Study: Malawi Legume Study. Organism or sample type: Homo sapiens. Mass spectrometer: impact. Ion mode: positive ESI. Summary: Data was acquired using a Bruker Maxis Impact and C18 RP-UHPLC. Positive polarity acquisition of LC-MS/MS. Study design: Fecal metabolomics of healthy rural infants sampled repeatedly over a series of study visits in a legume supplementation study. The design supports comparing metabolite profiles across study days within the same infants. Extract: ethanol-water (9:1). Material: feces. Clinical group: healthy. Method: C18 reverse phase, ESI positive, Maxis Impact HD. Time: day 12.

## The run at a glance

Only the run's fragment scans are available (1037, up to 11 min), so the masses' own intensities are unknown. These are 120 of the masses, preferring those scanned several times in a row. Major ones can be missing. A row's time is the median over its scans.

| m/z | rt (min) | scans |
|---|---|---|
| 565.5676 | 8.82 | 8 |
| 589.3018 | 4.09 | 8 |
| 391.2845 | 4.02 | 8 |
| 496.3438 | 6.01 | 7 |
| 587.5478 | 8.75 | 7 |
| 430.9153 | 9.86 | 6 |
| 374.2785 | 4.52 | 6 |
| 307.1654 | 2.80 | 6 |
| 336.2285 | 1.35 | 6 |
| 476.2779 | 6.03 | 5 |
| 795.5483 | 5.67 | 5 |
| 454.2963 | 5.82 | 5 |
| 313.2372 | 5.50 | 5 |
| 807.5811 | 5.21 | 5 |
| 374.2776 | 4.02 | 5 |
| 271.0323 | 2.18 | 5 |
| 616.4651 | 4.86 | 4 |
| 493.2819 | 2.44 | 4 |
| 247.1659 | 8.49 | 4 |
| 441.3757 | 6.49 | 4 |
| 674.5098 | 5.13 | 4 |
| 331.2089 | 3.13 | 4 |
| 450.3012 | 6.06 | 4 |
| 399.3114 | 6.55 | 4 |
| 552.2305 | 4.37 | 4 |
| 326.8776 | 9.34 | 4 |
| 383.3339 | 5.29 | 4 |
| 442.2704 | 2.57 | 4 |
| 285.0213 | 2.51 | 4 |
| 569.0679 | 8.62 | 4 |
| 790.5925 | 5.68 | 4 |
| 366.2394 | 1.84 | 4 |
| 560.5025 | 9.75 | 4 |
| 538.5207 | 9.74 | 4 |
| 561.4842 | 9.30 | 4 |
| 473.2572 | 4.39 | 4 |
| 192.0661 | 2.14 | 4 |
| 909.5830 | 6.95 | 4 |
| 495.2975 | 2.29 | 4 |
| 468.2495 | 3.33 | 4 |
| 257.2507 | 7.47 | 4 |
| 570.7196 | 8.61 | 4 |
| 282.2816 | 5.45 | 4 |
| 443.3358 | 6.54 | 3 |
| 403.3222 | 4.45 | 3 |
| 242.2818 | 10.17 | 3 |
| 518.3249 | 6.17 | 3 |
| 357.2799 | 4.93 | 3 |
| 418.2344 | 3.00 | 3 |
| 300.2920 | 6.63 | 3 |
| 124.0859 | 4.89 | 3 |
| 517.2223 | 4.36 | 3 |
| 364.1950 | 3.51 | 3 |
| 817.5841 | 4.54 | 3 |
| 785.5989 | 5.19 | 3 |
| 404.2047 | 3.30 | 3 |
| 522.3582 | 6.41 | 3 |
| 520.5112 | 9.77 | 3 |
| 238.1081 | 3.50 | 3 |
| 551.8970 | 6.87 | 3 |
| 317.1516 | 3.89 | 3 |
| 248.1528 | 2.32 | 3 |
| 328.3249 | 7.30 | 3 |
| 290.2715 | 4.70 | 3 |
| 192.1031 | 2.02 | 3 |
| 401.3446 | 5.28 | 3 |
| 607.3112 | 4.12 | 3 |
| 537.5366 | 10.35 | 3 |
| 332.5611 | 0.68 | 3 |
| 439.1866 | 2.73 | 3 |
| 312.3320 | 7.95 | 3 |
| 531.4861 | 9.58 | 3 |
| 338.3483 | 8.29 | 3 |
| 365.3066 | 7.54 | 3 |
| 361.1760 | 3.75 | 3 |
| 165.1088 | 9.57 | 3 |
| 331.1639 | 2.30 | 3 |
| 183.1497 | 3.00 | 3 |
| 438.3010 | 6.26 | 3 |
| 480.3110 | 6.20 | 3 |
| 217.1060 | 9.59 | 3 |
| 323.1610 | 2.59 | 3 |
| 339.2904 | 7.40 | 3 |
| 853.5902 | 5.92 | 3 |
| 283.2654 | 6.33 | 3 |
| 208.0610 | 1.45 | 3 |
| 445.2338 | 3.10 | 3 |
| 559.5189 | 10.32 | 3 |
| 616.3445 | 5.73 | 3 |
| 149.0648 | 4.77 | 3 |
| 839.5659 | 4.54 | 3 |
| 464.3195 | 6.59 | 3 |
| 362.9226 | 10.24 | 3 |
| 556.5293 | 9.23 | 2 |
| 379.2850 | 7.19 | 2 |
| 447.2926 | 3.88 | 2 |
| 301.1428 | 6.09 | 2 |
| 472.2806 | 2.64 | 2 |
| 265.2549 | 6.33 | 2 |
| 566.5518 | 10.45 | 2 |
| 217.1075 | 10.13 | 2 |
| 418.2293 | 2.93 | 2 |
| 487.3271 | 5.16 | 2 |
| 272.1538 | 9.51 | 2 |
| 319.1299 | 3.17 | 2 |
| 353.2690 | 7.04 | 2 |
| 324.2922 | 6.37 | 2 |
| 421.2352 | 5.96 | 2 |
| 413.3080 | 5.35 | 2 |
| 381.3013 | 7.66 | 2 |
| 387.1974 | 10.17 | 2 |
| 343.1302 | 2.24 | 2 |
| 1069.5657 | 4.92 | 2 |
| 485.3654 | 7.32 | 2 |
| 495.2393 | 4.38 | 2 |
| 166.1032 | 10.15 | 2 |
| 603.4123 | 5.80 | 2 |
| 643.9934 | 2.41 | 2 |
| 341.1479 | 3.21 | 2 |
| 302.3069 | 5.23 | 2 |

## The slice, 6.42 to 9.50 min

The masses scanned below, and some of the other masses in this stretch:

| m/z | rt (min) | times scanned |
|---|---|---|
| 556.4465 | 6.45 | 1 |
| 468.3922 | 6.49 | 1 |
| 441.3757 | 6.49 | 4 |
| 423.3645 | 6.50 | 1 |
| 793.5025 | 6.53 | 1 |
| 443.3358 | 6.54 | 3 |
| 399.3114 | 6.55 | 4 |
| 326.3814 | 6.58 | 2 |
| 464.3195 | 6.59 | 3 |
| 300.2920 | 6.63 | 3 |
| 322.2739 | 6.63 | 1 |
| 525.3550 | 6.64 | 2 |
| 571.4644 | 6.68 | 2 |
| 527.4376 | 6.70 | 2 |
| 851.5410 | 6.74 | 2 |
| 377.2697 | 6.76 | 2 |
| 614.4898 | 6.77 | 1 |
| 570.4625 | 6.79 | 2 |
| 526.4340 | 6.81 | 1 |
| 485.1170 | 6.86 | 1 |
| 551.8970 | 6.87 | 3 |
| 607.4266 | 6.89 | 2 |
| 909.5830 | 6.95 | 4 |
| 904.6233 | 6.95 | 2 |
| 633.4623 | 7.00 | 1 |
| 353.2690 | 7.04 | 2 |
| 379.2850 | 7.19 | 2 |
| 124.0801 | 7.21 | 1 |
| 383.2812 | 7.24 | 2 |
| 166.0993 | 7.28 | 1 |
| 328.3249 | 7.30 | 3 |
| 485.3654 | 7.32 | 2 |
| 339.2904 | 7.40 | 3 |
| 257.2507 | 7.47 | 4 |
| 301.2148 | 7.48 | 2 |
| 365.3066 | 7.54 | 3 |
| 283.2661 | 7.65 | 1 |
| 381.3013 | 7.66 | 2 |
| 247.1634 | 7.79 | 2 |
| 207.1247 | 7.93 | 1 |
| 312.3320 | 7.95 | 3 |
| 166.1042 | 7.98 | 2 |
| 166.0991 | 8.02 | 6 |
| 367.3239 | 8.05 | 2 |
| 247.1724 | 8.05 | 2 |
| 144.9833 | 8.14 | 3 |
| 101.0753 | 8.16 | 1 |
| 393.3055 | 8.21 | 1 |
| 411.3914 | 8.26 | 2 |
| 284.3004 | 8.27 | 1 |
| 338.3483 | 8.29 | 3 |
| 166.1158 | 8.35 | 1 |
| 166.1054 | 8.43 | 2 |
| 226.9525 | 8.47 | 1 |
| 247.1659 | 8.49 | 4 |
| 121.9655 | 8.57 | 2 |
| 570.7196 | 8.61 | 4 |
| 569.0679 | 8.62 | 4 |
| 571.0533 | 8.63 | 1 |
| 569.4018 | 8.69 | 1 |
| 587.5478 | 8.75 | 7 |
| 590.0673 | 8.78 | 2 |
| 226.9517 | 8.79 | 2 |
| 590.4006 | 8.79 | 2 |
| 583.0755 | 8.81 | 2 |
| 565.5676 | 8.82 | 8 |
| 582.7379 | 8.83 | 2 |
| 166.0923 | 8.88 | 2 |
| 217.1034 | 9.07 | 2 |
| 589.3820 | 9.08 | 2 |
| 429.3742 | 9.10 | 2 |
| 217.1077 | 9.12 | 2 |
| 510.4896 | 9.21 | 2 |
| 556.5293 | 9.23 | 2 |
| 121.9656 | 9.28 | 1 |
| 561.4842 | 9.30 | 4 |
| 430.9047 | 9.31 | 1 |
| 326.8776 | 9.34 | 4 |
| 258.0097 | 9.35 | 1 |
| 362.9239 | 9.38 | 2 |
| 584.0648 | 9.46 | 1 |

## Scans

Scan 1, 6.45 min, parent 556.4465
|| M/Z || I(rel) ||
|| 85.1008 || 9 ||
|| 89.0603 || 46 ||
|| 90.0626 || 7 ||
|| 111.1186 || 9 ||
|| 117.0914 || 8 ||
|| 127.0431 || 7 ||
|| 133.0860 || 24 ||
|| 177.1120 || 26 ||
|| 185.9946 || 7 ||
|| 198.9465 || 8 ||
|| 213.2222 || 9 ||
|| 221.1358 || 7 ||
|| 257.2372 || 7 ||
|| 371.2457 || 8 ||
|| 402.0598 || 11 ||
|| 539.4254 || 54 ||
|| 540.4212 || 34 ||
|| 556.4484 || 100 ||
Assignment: Low-mass fragments fit 89.0603 C4H9O2+, 85.1008 C6H13+. No confident formula. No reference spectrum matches.

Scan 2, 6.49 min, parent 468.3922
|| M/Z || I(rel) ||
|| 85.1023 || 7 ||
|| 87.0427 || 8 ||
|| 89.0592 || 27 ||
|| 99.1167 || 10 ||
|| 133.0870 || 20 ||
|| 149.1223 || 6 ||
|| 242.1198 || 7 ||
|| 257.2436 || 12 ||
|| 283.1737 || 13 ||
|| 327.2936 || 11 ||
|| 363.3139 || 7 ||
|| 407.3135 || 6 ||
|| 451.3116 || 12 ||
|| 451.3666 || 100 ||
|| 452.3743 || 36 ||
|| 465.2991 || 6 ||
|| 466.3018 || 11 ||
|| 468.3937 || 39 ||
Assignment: Ion formula probably C24H54NO7+. This spectrum alone may not be enough to confirm it.
Peak formulas, by exact mass:
  468.3937 precursor
  451.3666 C24H51O7+ (loss of NH3)
  283.1737 C12H27O7+ (loss of C12H27N)
  99.1167 C7H15+
  85.1023 C6H13+

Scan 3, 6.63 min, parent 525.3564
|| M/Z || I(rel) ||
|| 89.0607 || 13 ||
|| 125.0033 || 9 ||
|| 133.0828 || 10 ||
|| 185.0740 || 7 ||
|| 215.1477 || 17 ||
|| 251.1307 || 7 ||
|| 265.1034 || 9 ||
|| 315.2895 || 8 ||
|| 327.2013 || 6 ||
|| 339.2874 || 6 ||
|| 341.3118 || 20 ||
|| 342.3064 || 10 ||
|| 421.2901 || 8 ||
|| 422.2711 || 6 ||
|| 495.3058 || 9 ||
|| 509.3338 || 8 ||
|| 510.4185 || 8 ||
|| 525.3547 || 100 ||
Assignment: Low-mass fragments fit 89.0607 C4H9O2+. No confident formula. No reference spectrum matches.

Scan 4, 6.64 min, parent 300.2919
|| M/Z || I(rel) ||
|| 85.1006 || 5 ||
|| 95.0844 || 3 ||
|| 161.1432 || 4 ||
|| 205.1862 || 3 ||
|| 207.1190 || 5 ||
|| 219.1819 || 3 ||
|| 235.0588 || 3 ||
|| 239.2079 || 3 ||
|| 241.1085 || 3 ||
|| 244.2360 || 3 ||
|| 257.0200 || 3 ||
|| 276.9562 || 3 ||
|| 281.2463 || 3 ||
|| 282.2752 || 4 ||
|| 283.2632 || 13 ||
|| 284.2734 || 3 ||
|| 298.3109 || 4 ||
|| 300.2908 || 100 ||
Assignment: Ion formula probably C18H38NO2+.

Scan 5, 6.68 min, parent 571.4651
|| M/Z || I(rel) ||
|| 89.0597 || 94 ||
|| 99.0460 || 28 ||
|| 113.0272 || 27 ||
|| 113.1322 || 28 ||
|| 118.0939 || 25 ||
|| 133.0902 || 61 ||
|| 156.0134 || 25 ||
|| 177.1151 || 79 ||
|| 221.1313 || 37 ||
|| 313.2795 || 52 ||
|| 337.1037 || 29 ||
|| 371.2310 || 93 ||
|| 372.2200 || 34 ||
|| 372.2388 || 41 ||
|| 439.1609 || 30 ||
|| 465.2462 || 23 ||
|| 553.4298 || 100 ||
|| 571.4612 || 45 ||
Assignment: Low-mass fragments fit 113.1322 C8H17+, 89.0597 C4H9O2+. No confident formula. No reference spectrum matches.

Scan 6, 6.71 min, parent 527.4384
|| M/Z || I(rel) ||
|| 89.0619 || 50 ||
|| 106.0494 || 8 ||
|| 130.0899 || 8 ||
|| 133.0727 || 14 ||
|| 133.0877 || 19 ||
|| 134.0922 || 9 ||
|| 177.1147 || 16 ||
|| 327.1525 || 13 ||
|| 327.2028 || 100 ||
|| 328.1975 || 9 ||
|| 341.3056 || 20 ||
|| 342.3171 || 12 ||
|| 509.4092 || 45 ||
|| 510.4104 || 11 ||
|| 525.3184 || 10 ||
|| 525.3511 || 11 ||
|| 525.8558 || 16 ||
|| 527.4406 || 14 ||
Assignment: Low-mass fragments fit 106.0494 C3H8NO3+. No confident formula. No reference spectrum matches.

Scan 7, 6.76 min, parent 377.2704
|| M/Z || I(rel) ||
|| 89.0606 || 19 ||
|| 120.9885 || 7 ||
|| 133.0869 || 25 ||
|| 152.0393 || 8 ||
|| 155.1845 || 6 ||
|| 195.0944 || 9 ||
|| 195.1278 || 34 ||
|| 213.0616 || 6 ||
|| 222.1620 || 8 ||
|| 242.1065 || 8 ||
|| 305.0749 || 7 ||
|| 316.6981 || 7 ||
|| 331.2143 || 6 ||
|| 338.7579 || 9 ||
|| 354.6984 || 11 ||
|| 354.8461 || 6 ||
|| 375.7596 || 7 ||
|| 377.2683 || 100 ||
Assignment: Ion formula probably C23H37O4+. This scan alone may not settle the call.

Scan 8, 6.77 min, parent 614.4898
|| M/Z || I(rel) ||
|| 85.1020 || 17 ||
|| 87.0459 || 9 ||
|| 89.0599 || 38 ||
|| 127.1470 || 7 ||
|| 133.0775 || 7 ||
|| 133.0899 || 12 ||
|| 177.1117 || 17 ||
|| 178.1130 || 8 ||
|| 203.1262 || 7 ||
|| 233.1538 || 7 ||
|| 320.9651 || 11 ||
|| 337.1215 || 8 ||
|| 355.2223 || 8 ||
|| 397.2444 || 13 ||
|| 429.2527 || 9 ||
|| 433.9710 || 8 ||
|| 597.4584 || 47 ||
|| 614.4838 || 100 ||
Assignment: Low-mass fragments fit 127.1470 C9H19+, 89.0599 C4H9O2+, 85.1020 C6H13+. No confident formula. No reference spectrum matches.

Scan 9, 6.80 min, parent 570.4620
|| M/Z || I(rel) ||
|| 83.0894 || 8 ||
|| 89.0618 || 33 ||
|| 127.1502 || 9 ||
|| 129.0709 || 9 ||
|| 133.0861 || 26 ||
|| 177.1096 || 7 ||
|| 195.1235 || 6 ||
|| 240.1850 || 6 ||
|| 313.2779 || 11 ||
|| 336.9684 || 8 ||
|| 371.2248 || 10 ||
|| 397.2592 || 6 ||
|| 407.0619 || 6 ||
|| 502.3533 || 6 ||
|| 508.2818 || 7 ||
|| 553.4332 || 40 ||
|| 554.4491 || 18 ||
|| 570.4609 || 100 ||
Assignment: Neutral losses: NH3 to 553.4332. Low-mass fragments fit 129.0709 C10H9+. No confident formula. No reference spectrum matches.

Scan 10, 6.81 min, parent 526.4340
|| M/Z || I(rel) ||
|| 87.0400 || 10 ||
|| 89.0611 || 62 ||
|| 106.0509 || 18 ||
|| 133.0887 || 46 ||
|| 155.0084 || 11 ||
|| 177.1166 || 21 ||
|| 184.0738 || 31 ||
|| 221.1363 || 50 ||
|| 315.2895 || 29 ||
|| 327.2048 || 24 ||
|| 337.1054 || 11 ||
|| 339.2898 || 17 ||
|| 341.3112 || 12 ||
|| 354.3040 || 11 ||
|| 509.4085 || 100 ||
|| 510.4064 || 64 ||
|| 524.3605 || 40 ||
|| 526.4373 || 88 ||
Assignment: Neutral losses: NH3 to 509.4085. No confident formula. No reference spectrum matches.

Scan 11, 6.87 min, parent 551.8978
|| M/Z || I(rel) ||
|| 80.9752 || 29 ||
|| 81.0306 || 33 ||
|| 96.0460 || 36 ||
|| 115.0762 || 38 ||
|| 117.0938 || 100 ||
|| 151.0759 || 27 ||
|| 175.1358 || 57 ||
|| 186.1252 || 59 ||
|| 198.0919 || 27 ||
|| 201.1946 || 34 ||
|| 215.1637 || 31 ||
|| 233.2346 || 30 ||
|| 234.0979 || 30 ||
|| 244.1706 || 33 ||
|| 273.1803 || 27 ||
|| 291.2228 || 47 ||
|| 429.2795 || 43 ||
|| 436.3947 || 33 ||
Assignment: Low-mass fragments fit 115.0762 C6H11O2+. No confident formula. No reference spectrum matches.

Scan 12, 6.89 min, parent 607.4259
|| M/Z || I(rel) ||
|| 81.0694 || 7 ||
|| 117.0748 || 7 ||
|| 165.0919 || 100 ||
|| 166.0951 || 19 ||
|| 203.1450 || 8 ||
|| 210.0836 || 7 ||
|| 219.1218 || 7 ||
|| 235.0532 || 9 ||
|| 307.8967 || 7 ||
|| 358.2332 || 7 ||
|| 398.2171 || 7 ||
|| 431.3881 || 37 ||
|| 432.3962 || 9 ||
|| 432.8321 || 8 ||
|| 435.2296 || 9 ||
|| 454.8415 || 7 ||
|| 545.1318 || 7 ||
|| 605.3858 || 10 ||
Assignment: Ion formula probably C35H59O8+. This scan alone may not settle the call.
Peak formulas, by exact mass:
  431.3881 C29H51O2+ (loss of C6H8O6)
  219.1218 C10H19O5+
  165.0919 C10H13O2+
  81.0694 C6H9+

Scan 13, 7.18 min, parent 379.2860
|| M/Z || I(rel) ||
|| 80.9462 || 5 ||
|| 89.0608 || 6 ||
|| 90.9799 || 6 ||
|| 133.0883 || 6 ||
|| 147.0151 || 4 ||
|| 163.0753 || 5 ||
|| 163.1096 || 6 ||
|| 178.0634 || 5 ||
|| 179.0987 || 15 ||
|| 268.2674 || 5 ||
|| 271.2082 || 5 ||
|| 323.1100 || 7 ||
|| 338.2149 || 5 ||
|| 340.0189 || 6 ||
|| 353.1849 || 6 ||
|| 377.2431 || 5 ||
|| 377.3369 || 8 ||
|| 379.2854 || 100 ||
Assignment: Ion formula probably C23H39O4+. This scan alone may not settle the call.

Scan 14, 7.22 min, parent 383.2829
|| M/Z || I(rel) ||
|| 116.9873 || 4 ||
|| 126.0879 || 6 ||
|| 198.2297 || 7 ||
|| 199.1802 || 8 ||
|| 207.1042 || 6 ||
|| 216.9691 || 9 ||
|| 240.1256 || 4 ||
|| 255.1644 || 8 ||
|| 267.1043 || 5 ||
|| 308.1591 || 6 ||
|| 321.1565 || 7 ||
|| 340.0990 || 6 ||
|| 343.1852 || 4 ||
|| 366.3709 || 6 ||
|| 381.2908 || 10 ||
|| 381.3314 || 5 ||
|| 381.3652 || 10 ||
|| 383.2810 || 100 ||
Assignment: Ion formula probably C22H39O5+. This scan alone may not settle the call.

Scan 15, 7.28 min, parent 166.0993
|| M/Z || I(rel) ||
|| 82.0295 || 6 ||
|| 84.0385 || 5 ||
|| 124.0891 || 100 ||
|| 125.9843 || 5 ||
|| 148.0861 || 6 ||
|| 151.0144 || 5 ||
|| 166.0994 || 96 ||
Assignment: Neutral losses: C2H2O to 124.0891. Low-mass fragments fit 82.0295 C4H4NO+. No confident formula. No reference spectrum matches.

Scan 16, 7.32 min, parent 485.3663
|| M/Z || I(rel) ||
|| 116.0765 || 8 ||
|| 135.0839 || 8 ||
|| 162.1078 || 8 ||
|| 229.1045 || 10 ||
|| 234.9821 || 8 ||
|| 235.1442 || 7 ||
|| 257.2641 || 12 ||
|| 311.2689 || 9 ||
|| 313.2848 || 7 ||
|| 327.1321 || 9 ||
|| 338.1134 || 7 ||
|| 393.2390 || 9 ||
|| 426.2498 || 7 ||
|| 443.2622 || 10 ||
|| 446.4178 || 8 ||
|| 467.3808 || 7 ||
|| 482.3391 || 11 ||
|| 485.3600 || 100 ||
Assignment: Ion formula probably C31H49O4+. This scan alone may not settle the call.

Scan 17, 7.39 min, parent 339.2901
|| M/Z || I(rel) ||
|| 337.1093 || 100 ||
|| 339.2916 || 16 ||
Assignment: Ion formula probably C21H39O3+. This scan alone may not settle the call. Much of the strong signal is not assigned to this ion.

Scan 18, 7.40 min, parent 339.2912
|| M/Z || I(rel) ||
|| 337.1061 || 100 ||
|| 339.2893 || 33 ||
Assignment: Ion formula probably C21H39O3+. This scan alone may not settle the call. Much of the strong signal is not assigned to this ion.

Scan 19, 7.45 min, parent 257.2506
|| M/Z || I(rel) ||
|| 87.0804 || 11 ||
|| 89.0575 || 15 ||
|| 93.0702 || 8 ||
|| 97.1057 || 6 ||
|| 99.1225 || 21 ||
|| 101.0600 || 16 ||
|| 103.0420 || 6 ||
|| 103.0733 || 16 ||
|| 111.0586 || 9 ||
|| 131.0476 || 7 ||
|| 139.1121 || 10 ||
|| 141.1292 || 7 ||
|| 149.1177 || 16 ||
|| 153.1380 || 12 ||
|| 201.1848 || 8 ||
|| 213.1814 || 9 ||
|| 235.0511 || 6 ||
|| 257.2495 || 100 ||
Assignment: No confident formula. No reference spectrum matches.

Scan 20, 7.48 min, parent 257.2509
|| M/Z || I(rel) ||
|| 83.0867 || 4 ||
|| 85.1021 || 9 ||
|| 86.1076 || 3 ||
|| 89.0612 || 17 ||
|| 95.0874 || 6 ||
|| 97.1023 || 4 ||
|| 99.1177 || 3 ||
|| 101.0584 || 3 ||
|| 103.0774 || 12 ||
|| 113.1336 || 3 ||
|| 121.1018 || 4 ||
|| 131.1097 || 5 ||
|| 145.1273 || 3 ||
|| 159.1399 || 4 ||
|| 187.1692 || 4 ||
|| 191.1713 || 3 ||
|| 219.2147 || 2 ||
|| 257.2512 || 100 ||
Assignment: No confident formula. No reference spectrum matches.

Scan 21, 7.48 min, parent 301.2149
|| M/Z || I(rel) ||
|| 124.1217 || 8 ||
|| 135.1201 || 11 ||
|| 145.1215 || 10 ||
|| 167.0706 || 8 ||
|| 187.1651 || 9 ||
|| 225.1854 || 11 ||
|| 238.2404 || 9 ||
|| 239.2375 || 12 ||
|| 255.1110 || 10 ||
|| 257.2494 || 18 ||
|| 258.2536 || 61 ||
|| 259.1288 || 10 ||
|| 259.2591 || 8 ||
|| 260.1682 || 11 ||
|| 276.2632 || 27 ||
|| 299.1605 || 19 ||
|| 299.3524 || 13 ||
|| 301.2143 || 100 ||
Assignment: Ion formula probably C20H29O2+. This scan alone may not settle the call. Much of the strong signal is not assigned to this ion.

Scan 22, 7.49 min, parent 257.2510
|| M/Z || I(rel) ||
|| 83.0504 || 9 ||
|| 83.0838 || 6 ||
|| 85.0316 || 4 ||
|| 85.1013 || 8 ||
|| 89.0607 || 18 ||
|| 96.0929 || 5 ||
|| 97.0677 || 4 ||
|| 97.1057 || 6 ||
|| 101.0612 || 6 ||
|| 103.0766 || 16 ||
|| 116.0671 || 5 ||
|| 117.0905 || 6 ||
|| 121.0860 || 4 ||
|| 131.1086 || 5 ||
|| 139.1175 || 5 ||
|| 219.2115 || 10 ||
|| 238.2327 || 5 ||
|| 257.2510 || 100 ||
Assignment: No confident formula. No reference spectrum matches.

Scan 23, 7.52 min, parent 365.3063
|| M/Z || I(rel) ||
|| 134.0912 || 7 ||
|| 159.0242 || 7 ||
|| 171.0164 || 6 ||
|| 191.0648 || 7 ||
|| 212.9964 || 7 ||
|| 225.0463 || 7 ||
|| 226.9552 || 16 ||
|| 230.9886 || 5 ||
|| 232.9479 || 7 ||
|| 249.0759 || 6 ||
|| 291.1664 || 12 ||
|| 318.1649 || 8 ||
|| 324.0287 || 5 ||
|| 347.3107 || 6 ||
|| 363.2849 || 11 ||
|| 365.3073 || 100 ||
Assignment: Ion formula probably C23H41O3+. This scan alone may not settle the call.

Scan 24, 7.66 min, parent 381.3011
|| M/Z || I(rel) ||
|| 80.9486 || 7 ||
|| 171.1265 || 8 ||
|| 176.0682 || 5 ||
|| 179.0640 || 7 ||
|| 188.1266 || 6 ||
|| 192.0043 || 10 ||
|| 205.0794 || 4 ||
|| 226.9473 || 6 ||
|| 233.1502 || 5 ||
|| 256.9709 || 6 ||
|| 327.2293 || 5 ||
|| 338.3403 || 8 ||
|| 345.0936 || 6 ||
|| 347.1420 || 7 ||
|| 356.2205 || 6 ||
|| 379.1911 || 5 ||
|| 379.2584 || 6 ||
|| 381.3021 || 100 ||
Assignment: Ion formula probably C23H41O4+. This scan alone may not settle the call.

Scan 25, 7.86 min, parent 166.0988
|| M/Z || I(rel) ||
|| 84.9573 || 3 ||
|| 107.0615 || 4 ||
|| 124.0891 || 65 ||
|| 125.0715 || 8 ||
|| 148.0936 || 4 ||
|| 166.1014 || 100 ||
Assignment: Neutral losses: C2H2O to 124.0891. Tentative formulas, best first: C8H12N3O+ 0.57. The first would be C8H11N3O as [M+H]+. Under C8H12N3O+: peaks explained: 125.0715 C6H9N2O+, 107.0615 C6H7N2+. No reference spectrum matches.

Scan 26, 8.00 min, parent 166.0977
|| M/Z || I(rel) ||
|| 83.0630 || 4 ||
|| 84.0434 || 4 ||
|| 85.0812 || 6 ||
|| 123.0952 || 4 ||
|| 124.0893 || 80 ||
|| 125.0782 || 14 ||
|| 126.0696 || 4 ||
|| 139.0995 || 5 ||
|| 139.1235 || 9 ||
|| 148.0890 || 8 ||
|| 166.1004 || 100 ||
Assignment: Tentative formulas, best first: C8H12N3O+ 0.26. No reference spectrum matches.

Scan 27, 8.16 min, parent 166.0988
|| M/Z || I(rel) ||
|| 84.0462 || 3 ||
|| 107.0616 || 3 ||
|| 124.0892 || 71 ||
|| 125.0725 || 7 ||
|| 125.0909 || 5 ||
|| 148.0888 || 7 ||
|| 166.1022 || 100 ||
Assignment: Neutral losses: C2H2O to 124.0892. Tentative formulas, best first: C8H12N3O+ 0.15. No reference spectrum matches.

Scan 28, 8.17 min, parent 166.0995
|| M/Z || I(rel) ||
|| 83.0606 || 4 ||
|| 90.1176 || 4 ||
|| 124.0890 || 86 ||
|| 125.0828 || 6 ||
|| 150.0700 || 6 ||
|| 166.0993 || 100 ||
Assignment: Neutral losses: C2H2O to 124.0890. Tentative formulas, best first: C6H17NO2P+ 0.14. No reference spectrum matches.

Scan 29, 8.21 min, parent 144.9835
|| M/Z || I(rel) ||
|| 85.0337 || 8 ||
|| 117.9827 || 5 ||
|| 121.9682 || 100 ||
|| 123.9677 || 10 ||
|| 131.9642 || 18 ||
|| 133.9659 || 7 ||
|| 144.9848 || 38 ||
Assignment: Ion formula probably C5H2N2NaS+. This spectrum alone may not be enough to confirm it. Much of the strong signal is not assigned to this ion.

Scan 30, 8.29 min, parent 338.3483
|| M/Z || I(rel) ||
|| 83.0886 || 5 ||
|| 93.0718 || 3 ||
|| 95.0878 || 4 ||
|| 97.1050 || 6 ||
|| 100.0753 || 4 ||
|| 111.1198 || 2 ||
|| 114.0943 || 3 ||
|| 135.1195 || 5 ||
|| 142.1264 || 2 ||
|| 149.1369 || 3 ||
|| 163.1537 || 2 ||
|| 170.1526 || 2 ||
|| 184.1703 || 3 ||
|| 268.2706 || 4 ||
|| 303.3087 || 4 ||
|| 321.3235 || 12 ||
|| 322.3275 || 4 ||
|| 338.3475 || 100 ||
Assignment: Neutral losses: NH3 to 321.3235. No confident formula. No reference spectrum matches.

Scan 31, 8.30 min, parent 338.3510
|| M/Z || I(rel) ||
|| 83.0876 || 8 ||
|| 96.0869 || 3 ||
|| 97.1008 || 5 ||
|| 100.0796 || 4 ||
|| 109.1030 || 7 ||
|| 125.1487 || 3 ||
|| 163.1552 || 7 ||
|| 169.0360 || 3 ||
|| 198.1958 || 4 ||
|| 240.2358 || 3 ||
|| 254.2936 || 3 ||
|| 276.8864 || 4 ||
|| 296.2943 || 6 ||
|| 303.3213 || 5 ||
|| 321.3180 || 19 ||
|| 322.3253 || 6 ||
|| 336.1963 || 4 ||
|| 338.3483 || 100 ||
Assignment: Low-mass fragments fit 97.1008 C7H13+. No confident formula. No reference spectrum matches.

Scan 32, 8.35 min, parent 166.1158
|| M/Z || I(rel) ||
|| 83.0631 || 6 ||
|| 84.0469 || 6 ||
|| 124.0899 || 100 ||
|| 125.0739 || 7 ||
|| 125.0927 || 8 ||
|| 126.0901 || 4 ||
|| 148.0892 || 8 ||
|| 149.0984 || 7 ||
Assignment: Ion formula probably C8H13N4+. The selected precursor is its M+1 isotope peak.

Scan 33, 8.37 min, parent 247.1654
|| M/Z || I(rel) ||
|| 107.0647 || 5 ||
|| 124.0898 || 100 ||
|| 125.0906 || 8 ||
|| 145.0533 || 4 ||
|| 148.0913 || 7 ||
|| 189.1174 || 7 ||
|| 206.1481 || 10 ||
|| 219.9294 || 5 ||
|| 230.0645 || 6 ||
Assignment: Ion formula probably C12H19N6+. This scan alone may not settle the call. Much of the strong signal is not assigned to this ion.

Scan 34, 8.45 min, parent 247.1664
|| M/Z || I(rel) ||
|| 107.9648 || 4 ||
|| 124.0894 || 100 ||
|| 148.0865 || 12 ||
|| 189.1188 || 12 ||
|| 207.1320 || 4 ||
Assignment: Ion formula probably C12H19N6+. This scan alone may not settle the call. Much of the strong signal is not assigned to this ion.

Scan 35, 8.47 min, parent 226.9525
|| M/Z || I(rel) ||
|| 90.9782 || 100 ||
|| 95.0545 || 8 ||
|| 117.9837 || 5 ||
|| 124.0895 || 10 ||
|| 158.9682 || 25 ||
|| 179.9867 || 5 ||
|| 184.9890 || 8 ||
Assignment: Likely salt cluster ion. This scan alone may not settle the call.

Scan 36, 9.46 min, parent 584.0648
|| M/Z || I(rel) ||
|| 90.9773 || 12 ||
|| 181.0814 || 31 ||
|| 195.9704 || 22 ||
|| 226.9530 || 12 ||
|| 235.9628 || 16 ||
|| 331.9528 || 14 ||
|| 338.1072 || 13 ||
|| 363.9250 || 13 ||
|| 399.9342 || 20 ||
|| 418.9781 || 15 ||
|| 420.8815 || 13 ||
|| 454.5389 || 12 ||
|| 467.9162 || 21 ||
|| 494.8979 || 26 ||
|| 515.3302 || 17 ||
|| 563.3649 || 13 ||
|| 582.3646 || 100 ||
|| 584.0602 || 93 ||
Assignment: No confident formula. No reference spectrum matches.

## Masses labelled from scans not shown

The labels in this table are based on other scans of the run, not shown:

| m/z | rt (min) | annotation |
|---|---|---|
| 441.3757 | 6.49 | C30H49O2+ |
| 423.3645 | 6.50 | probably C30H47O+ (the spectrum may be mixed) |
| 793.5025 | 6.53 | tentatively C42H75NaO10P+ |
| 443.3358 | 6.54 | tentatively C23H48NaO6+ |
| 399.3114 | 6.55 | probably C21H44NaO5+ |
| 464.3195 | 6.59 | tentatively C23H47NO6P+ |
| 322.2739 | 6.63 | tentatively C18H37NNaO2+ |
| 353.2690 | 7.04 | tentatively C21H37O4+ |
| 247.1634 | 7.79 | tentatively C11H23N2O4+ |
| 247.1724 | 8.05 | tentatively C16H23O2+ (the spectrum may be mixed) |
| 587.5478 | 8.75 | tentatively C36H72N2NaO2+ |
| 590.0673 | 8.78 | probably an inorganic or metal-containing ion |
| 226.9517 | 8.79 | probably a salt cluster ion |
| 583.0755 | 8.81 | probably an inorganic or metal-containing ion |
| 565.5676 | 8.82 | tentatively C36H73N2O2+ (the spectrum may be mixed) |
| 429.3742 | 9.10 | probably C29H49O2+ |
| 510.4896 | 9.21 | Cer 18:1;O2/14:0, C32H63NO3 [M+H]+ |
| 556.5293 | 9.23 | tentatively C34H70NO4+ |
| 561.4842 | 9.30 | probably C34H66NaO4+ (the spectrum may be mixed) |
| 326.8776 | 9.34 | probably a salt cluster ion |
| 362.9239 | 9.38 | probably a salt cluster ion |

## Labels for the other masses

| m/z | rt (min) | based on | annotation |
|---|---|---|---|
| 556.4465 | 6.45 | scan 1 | unknown |
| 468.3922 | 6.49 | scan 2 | tentatively C24H54NO7+ |
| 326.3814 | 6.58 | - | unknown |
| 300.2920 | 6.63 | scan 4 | tentatively C18H38NO2+ |
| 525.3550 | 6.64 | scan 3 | unknown |
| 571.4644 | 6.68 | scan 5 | unknown |
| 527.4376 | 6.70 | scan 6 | unknown |
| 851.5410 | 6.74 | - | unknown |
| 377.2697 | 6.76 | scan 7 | tentatively C23H37O4+ |
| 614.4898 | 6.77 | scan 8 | unknown |
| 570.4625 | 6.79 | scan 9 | unknown |
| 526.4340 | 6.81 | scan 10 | unknown |
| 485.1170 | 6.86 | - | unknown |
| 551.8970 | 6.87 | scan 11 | unknown |
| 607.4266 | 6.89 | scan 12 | tentatively C35H59O8+ |
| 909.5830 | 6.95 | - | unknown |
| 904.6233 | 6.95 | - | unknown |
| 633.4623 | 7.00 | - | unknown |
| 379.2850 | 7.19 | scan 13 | tentatively C23H39O4+ |
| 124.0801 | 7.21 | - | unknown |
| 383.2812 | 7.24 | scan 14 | tentatively C22H39O5+ |
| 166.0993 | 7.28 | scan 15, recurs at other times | unknown (perhaps background, or a peak's tail) |
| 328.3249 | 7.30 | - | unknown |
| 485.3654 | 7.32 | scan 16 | tentatively C31H49O4+ |
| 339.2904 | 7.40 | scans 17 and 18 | tentatively C21H39O3+ (the spectrum may be mixed) |
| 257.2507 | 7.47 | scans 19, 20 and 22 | unknown |
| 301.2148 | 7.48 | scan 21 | tentatively C20H29O2+ (the spectrum may be mixed) |
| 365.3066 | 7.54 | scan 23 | tentatively C23H41O3+ |
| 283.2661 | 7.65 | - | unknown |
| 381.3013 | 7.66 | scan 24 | tentatively C23H41O4+ |
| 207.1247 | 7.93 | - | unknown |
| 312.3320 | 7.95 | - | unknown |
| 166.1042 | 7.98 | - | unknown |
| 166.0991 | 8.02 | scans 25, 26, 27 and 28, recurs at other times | unknown (perhaps background, or a peak's tail) |
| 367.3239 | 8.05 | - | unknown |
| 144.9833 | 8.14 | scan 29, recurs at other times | tentatively C5H2N2NaS+ (the spectrum may be mixed) (perhaps background, or a peak's tail) |
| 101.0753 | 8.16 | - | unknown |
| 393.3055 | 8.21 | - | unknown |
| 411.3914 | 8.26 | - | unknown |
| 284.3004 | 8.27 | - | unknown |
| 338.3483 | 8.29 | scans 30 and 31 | unknown |
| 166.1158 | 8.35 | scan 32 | perhaps an isotope peak of C8H13N4+ |
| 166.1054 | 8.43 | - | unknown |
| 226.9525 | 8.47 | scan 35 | probably a salt cluster ion |
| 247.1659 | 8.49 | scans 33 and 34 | tentatively C12H19N6+ (the spectrum may be mixed) |
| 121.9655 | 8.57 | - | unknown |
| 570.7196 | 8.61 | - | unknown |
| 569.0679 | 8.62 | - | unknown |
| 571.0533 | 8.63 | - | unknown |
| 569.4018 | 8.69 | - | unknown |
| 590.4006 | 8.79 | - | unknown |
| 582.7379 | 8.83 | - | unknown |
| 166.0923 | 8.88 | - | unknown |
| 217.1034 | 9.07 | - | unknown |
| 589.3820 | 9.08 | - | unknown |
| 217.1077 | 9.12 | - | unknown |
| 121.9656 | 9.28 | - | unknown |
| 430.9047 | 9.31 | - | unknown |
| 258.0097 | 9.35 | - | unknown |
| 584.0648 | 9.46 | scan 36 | unknown |